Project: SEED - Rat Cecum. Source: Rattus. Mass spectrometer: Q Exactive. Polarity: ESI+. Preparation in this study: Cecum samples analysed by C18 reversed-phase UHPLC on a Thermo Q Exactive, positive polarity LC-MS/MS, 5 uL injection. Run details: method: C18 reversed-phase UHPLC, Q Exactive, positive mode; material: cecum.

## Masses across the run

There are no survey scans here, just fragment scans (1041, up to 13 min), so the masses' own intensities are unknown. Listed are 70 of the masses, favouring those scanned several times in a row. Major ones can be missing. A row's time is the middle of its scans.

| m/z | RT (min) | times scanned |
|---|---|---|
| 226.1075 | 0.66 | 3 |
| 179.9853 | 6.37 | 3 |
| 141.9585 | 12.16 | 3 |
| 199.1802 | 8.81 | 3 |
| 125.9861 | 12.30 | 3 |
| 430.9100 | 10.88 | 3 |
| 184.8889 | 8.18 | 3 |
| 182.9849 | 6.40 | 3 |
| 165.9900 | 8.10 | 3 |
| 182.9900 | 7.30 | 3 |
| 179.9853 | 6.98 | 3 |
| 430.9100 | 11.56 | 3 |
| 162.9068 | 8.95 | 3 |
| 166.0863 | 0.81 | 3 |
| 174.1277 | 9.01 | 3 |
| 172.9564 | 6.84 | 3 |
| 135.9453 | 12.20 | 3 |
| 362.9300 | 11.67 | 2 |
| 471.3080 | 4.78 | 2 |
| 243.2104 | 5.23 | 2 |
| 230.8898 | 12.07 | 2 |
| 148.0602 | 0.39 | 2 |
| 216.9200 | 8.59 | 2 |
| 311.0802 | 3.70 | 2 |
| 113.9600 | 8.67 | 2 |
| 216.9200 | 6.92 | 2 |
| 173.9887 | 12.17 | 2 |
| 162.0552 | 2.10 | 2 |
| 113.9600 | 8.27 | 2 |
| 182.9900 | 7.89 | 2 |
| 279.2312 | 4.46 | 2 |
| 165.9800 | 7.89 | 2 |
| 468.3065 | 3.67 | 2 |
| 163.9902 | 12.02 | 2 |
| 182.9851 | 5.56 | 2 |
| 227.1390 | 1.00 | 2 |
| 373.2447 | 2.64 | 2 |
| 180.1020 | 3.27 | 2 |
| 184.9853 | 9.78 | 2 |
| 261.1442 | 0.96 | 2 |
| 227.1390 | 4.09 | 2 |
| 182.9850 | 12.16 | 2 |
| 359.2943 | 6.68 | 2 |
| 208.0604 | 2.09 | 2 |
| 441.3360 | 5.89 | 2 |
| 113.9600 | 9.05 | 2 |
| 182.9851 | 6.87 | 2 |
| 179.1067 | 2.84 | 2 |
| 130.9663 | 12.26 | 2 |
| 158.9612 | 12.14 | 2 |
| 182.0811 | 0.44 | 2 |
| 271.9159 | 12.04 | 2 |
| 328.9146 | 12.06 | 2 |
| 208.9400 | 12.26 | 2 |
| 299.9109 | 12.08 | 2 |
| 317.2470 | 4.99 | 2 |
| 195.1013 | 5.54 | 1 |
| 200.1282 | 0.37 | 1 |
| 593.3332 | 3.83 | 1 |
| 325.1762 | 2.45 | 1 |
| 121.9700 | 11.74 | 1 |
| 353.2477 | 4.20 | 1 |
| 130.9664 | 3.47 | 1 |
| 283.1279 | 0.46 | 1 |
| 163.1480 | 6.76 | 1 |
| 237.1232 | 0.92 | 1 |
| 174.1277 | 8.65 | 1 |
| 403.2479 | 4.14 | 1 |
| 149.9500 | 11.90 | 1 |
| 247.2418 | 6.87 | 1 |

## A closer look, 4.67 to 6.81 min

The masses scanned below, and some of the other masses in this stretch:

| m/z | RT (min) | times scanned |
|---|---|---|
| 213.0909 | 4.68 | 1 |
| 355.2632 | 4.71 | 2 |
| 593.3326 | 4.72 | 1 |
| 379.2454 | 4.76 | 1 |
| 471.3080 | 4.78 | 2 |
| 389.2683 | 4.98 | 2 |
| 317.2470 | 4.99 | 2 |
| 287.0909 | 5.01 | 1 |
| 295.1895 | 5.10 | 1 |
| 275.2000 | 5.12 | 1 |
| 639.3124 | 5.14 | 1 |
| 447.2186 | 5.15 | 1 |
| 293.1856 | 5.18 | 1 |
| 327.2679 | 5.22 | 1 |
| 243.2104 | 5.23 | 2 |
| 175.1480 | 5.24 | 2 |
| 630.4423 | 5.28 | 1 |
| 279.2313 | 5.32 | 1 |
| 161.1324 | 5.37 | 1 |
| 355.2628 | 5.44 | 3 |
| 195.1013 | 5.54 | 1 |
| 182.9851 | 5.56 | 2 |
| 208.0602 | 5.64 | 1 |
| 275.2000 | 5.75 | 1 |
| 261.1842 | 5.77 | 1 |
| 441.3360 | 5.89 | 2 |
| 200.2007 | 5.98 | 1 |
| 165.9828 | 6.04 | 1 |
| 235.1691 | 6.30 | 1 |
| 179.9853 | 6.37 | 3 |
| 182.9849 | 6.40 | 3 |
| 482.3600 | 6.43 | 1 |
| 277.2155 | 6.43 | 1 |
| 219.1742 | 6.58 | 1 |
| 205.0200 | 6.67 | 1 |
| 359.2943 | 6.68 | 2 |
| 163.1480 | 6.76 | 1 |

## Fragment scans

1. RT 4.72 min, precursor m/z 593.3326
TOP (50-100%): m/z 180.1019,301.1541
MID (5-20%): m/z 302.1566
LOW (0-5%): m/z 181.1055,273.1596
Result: Ion formula C33H45N4O6+; adduct and structure open. Confidence 1.00.
Fragment ions: 180.1019 C10H14NO2+; 301.1541 C17H21N2O3+

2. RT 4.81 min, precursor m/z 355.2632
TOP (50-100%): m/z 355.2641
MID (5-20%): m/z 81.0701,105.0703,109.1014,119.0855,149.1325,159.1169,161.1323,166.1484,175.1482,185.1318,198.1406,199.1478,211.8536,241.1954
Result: Ion formula C24H35O2+; adduct and structure open. Confidence 0.93.
Fragment ions: 81.0701 C6H9+; 105.0703 C8H9+; 109.1014 C8H13+; 119.0855 C9H11+; 149.1325 C11H17+; 159.1169 C12H15+ (loss of C12H20O2); 161.1323 C12H17+ (loss of C12H18O2); 175.1482 C13H19+ (loss of C11H16O2); 185.1318 C14H17+ (loss of C10H18O2); 198.1406 C15H18+•; 199.1478 C15H19+ (loss of C9H16O2); 241.1954 C18H25+ (loss of C6H10O2); 355.2641 C24H35O2+ (precursor)

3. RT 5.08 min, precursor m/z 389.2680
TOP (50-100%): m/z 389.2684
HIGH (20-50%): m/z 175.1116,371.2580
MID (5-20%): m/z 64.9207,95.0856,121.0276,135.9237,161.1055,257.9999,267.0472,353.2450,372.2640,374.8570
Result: Ion formula C24H37O4+; adduct and structure open. Confidence 0.92.
Fragment ions: 95.0856 C7H11+; 121.0276 C7H5O2+; 175.1116 C12H15O+; 371.2580 C24H35O3+ (loss of H2O); 389.2684 C24H37O4+ (precursor)
Possible structures for C24H36O4 [M+H]+ (probability): CC(CCC(=O)O)C1CCC2C3CCC4CC(=O)C(=O)CC4(C)C3CCC12C, p=0.06; CC(CCC(=O)O)C1CC(=O)C2C3CCC4CC(=O)CCC4(C)C3CCC12C, p=0.04; CCC1CC(=O)C2(C)C3=C(C(=O)CC12C)C1(C)CCC(O)C(C)(C)C1CC3O, p=0.04; CC(CCC(=O)O)CC12CCCC1C1C(=O)CC3CC(=O)CCC3(C)C1CC2, p=0.04; none of these, p=0.82

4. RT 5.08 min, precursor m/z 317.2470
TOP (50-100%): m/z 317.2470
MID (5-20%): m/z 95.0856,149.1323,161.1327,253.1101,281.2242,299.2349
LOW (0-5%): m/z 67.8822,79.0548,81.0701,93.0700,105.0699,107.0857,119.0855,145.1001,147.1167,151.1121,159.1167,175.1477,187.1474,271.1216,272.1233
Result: Ion formula C21H33O2+; adduct and structure open. Confidence 1.00.
Fragment ions: 79.0548 C6H7+; 81.0701 C6H9+; 93.0700 C7H9+; 95.0856 C7H11+; 105.0699 C8H9+; 107.0857 C8H11+; 119.0855 C9H11+ (loss of C12H22O2); 147.1167 C11H15+ (loss of C10H18O2); 149.1323 C11H17+ (loss of C10H16O2); 151.1121 C10H15O+ (loss of C11H18O); 159.1167 C12H15+ (loss of C9H18O2); 161.1327 C12H17+ (loss of C9H16O2); 175.1477 C13H19+ (loss of C8H14O2); 187.1474 C14H19+ (loss of C7H14O2); 317.2470 C21H33O2+ (precursor)
Possible structures for C21H32O2 [M+H]+ (probability): CC(=O)C1=CCC2C3CCC4CC(O)CCC4(C)C3CCC12C, p=0.23; CC(=O)C1CC(=O)C2C3CCC4CCCCC4(C)C3CCC12C, p=0.03; none of these, p=0.74

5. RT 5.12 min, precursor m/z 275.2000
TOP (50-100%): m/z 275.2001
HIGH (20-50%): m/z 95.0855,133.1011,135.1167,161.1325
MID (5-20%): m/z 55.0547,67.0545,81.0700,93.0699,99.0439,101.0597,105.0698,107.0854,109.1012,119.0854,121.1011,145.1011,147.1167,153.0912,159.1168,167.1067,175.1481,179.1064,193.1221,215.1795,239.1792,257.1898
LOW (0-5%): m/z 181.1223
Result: Ion formula C18H27O2+; adduct and structure open. Confidence 1.00.
Fragment ions: 55.0547 C4H7+; 67.0545 C5H7+; 81.0700 C6H9+ (loss of C12H18O2); 93.0699 C7H9+ (loss of C11H18O2); 95.0855 C7H11+ (loss of C11H16O2); 99.0439 C5H7O2+ (loss of C13H20); 101.0597 C5H9O2+ (loss of C13H18); 105.0698 C8H9+ (loss of C10H18O2); 107.0854 C8H11+ (loss of C10H16O2); 109.1012 C8H13+ (loss of C10H14O2); 119.0854 C9H11+ (loss of C9H16O2); 121.1011 C9H13+ (loss of C9H14O2); 133.1011 C10H13+ (loss of C8H14O2); 135.1167 C10H15+ (loss of C8H12O2); 145.1011 C11H13+ (loss of C7H14O2); 147.1167 C11H15+ (loss of C7H12O2); 153.0912 C9H13O2+ (loss of C9H14); 159.1168 C12H15+ (loss of C6H12O2); 161.1325 C12H17+ (loss of C6H10O2); 167.1067 C10H15O2+ (loss of C8H12); 175.1481 C13H19+ (loss of C5H8O2); 179.1064 C11H15O2+ (loss of C7H12); 181.1223 C11H17O2+ (loss of C7H10); 193.1221 C12H17O2+ (loss of C6H10); 215.1795 C16H23+ (loss of C2H4O2); 239.1792 C18H23+ (loss of 2 H2O); 257.1898 C18H25O+ (loss of H2O); 275.2001 C18H27O2+ (precursor)

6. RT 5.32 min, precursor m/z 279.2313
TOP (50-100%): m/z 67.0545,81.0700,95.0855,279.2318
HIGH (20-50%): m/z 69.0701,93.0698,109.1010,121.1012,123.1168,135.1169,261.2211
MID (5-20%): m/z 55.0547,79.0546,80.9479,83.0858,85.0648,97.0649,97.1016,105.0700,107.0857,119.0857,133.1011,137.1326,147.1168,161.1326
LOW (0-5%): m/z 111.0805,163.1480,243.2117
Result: Ion formula C18H31O2+; adduct and structure open. Confidence 1.00. Likely class: Fatty Acyls.
Fragment ions: 55.0547 C4H7+; 67.0545 C5H7+; 69.0701 C5H9+; 79.0546 C6H7+; 81.0700 C6H9+ (loss of C12H22O2); 83.0858 C6H11+ (loss of C12H20O2); 85.0648 C5H9O+ (loss of C13H22O); 93.0698 C7H9+ (loss of C11H22O2); 95.0855 C7H11+ (loss of C11H20O2); 97.0649 C6H9O+ (loss of C12H22O); 97.1016 C7H13+ (loss of C11H18O2); 105.0700 C8H9+ (loss of C10H22O2); 107.0857 C8H11+ (loss of C10H20O2); 109.1010 C8H13+ (loss of C10H18O2); 111.0805 C7H11O+ (loss of C11H20O); 119.0857 C9H11+ (loss of C9H20O2); 121.1012 C9H13+ (loss of C9H18O2); 123.1168 C9H15+ (loss of C9H16O2); 133.1011 C10H13+ (loss of C8H18O2); 135.1169 C10H15+ (loss of C8H16O2); 137.1326 C10H17+ (loss of C8H14O2); 147.1168 C11H15+ (loss of C7H16O2); 161.1326 C12H17+ (loss of C6H14O2); 163.1480 C12H19+ (loss of C6H12O2); 261.2211 C18H29O+ (loss of H2O); 279.2318 C18H31O2+ (precursor)

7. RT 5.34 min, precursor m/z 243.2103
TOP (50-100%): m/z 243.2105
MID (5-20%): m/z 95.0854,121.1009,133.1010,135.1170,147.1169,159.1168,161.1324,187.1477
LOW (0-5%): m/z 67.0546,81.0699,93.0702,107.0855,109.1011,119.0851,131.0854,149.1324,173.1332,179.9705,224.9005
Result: Ion formula C18H27+; adduct and structure open. Confidence 1.00.
Fragment ions: 67.0546 C5H7+ (loss of C13H20); 81.0699 C6H9+ (loss of C12H18); 93.0702 C7H9+ (loss of C11H18); 95.0854 C7H11+ (loss of C11H16); 107.0855 C8H11+ (loss of C10H16); 109.1011 C8H13+ (loss of C10H14); 119.0851 C9H11+ (loss of C9H16); 121.1009 C9H13+ (loss of C9H14); 131.0854 C10H11+ (loss of C8H16); 133.1010 C10H13+ (loss of C8H14); 135.1170 C10H15+ (loss of C8H12); 147.1169 C11H15+ (loss of C7H12); 149.1324 C11H17+ (loss of C7H10); 159.1168 C12H15+ (loss of C6H12); 161.1324 C12H17+ (loss of C6H10); 173.1332 C13H17+ (loss of C5H10); 187.1477 C14H19+ (loss of C4H8); 243.2105 C18H27+ (precursor)

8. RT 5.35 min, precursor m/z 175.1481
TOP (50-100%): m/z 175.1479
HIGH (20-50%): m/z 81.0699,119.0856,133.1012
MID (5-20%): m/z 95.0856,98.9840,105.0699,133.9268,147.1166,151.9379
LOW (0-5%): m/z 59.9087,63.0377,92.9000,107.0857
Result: Ion formula C13H19+; adduct and structure open. Confidence 1.00.
Fragment ions: 81.0699 C6H9+ (loss of C7H10); 95.0856 C7H11+ (loss of C6H8); 105.0699 C8H9+ (loss of C5H10); 107.0857 C8H11+ (loss of C5H8); 119.0856 C9H11+ (loss of C4H8); 133.1012 C10H13+ (loss of C3H6); 147.1166 C11H15+ (loss of C2H4); 175.1479 C13H19+ (precursor)
Possible structures for C13H20O [M+H-H2O]+ (probability): 2,5,5-trimethyl-1,3,6,7-tetrahydronaphthalen-2-ol, CC1(O)CC=C2C(=CCCC2(C)C)C1, p=0.12; CC1=CC2=CC(O)CC(C)(C)C2CC1 (in silico), p=0.03; none of these, p=0.85

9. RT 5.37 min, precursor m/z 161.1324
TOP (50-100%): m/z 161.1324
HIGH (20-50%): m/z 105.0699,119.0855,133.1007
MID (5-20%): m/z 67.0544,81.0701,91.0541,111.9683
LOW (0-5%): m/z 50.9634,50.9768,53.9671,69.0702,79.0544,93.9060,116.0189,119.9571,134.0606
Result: Ion formula C12H17+; adduct and structure open. Confidence 0.99.
Fragment ions: 67.0544 C5H7+ (loss of C7H10); 69.0702 C5H9+ (loss of C7H8); 79.0544 C6H7+ (loss of C6H10); 81.0701 C6H9+ (loss of C6H8); 91.0541 C7H7+ (loss of C5H10); 105.0699 C8H9+ (loss of C4H8); 119.0855 C9H11+ (loss of C3H6); 133.1007 C10H13+ (loss of C2H4); 161.1324 C12H17+ (precursor)

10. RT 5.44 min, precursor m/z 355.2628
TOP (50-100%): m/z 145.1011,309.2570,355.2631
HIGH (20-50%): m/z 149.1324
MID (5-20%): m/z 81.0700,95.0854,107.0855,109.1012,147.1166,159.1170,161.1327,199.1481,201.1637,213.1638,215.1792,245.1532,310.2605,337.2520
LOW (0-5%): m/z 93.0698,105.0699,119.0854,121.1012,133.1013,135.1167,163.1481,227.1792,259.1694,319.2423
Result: Ion formula C24H35O2+; adduct and structure open. Confidence 1.00. Likely class: Steroids and steroid derivatives.
Fragment ions: 81.0700 C6H9+; 93.0698 C7H9+; 95.0854 C7H11+; 107.0855 C8H11+; 109.1012 C8H13+; 121.1012 C9H13+; 133.1013 C10H13+; 135.1167 C10H15+; 145.1011 C11H13+; 147.1166 C11H15+; 149.1324 C11H17+; 159.1170 C12H15+ (loss of C12H20O2); 161.1327 C12H17+ (loss of C12H18O2); 163.1481 C12H19+ (loss of C12H16O2); 199.1481 C15H19+ (loss of C9H16O2); 201.1637 C15H21+ (loss of C9H14O2); 213.1638 C16H21+ (loss of C8H14O2); 215.1792 C16H23+ (loss of C8H12O2); 227.1792 C17H23+ (loss of C7H12O2); 245.1532 C16H21O2+ (loss of C8H14); 309.2570 C23H33+ (loss of CH2O2); 337.2520 C24H33O+ (loss of H2O); 355.2631 C24H35O2+ (precursor)

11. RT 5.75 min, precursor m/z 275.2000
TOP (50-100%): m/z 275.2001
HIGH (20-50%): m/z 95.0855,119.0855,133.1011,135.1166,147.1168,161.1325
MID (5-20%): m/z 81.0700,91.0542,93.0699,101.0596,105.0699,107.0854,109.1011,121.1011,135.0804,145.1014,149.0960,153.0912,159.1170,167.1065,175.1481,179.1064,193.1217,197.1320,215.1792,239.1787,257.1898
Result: Ion formula C18H27O2+; adduct and structure open. Confidence 1.00. Likely class: Fatty Acyls.
Fragment ions: 81.0700 C6H9+ (loss of C12H18O2); 91.0542 C7H7+ (loss of C11H20O2); 93.0699 C7H9+ (loss of C11H18O2); 95.0855 C7H11+ (loss of C11H16O2); 101.0596 C5H9O2+ (loss of C13H18); 105.0699 C8H9+ (loss of C10H18O2); 107.0854 C8H11+ (loss of C10H16O2); 109.1011 C8H13+ (loss of C10H14O2); 119.0855 C9H11+ (loss of C9H16O2); 121.1011 C9H13+ (loss of C9H14O2); 133.1011 C10H13+ (loss of C8H14O2); 135.0804 C9H11O+ (loss of C9H16O); 135.1166 C10H15+ (loss of C8H12O2); 145.1014 C11H13+ (loss of C7H14O2); 147.1168 C11H15+ (loss of C7H12O2); 149.0960 C10H13O+ (loss of C8H14O); 153.0912 C9H13O2+ (loss of C9H14); 159.1170 C12H15+ (loss of C6H12O2); 161.1325 C12H17+ (loss of C6H10O2); 167.1065 C10H15O2+ (loss of C8H12); 175.1481 C13H19+ (loss of C5H8O2); 179.1064 C11H15O2+ (loss of C7H12); 193.1217 C12H17O2+ (loss of C6H10); 197.1320 C15H17+; 215.1792 C16H23+ (loss of C2H4O2); 239.1787 C18H23+ (loss of 2 H2O); 257.1898 C18H25O+ (loss of H2O); 275.2001 C18H27O2+ (precursor)

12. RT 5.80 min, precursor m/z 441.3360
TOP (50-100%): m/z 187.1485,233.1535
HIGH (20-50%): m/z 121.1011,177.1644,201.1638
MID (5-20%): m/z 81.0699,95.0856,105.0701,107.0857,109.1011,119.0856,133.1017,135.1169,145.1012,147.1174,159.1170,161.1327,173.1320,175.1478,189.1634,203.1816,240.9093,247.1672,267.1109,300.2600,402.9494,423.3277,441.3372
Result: Ion formula C29H45O3+; adduct and structure open. Confidence 1.00.
Fragment ions: 81.0699 C6H9+; 95.0856 C7H11+; 105.0701 C8H9+; 107.0857 C8H11+; 109.1011 C8H13+; 119.0856 C9H11+; 121.1011 C9H13+; 133.1017 C10H13+; 135.1169 C10H15+; 145.1012 C11H13+; 147.1174 C11H15+; 159.1170 C12H15+; 161.1327 C12H17+; 173.1320 C13H17+; 175.1478 C13H19+; 177.1644 C13H21+; 187.1485 C14H19+; 189.1634 C14H21+; 201.1638 C15H21+; 233.1535 C15H21O2+; 441.3372 C29H45O3+ (precursor)

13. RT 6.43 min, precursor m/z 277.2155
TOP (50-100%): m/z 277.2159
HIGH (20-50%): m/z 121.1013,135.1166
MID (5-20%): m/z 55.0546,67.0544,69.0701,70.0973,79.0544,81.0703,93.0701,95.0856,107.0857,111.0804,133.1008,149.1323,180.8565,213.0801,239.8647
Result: Ion formula C18H29O2+; adduct and structure open. Confidence 1.00. Likely class: Fatty Acyls.
Fragment ions: 55.0546 C4H7+; 67.0544 C5H7+; 69.0701 C5H9+; 79.0544 C6H7+ (loss of C12H22O2); 81.0703 C6H9+ (loss of C12H20O2); 93.0701 C7H9+ (loss of C11H20O2); 95.0856 C7H11+ (loss of C11H18O2); 107.0857 C8H11+ (loss of C10H18O2); 111.0804 C7H11O+ (loss of C11H18O); 121.1013 C9H13+ (loss of C9H16O2); 133.1008 C10H13+ (loss of C8H16O2); 135.1166 C10H15+ (loss of C8H14O2); 149.1323 C11H17+ (loss of C7H12O2); 277.2159 C18H29O2+ (precursor)

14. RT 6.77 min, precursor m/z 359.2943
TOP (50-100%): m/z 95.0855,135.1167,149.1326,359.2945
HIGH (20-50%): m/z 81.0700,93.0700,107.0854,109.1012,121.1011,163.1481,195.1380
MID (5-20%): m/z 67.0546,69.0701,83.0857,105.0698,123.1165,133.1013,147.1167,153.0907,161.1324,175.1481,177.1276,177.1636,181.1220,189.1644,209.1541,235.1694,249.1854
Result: Neutral formula C24H40O3 ([M+H-H2O]+); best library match Lithocholic acid, SMILES CC(CCC(=O)O)C1CCC2C3CCC4CC(O)CCC4(C)C3CCC12C. Compound class: Steroids and steroid derivatives.
Fragment ions: 67.0546 C5H7+; 69.0701 C5H9+; 81.0700 C6H9+; 83.0857 C6H11+; 93.0700 C7H9+; 95.0855 C7H11+; 105.0698 C8H9+; 107.0854 C8H11+; 109.1012 C8H13+; 121.1011 C9H13+; 123.1165 C9H15+; 133.1013 C10H13+; 135.1167 C10H15+; 147.1167 C11H15+; 149.1326 C11H17+; 153.0907 C9H13O2+; 161.1324 C12H17+ (loss of C12H22O2); 163.1481 C12H19+ (loss of C12H20O2); 175.1481 C13H19+ (loss of C11H20O2); 177.1276 C12H17O+ (loss of C12H22O); 177.1636 C13H21+ (loss of C11H18O2); 181.1220 C11H17O2+ (loss of C13H22); 189.1644 C14H21+ (loss of C10H18O2); 195.1380 C12H19O2+ (loss of C12H20); 209.1541 C13H21O2+ (loss of C11H18); 235.1694 C15H23O2+ (loss of C9H16); 249.1854 C16H25O2+ (loss of C8H14); 359.2945 C24H39O2+ (precursor)

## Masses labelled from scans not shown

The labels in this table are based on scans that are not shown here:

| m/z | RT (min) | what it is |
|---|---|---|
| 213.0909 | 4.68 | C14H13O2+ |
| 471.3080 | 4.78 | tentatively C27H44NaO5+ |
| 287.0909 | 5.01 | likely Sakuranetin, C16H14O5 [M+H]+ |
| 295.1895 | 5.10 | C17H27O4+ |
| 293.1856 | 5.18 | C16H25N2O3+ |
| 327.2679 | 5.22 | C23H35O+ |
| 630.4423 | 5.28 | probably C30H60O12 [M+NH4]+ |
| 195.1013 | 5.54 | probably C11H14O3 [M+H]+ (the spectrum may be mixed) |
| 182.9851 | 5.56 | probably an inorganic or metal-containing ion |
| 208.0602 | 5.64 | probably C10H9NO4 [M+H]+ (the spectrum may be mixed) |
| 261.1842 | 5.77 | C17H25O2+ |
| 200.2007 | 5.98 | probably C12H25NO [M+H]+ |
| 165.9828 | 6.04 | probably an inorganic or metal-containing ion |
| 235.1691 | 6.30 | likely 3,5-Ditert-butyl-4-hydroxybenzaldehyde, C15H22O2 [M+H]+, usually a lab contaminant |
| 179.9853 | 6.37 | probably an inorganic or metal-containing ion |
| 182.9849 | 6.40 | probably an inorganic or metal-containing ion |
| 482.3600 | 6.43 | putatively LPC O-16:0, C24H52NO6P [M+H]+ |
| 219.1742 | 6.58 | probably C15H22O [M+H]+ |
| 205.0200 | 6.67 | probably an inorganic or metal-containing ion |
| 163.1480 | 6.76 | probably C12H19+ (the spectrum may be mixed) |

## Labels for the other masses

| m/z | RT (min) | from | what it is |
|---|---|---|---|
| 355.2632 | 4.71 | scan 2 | C24H35O2+ |
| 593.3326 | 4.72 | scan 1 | C33H45N4O6+ |
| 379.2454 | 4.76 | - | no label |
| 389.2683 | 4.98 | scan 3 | C24H37O4+ |
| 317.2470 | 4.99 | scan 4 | C21H33O2+ |
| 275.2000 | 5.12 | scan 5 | C18H27O2+ |
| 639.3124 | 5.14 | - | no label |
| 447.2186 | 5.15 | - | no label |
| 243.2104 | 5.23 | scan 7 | C18H27+ |
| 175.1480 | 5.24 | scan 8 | C13H19+ |
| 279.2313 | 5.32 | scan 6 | C18H31O2+ |
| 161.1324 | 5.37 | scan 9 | C12H17+ |
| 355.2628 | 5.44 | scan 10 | C24H35O2+ |
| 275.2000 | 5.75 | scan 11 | C18H27O2+ |
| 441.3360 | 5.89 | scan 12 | C29H45O3+ |
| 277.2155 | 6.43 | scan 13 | C18H29O2+ |
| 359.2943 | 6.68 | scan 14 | putatively Lithocholic acid, C24H40O3 [M+H-H2O]+ |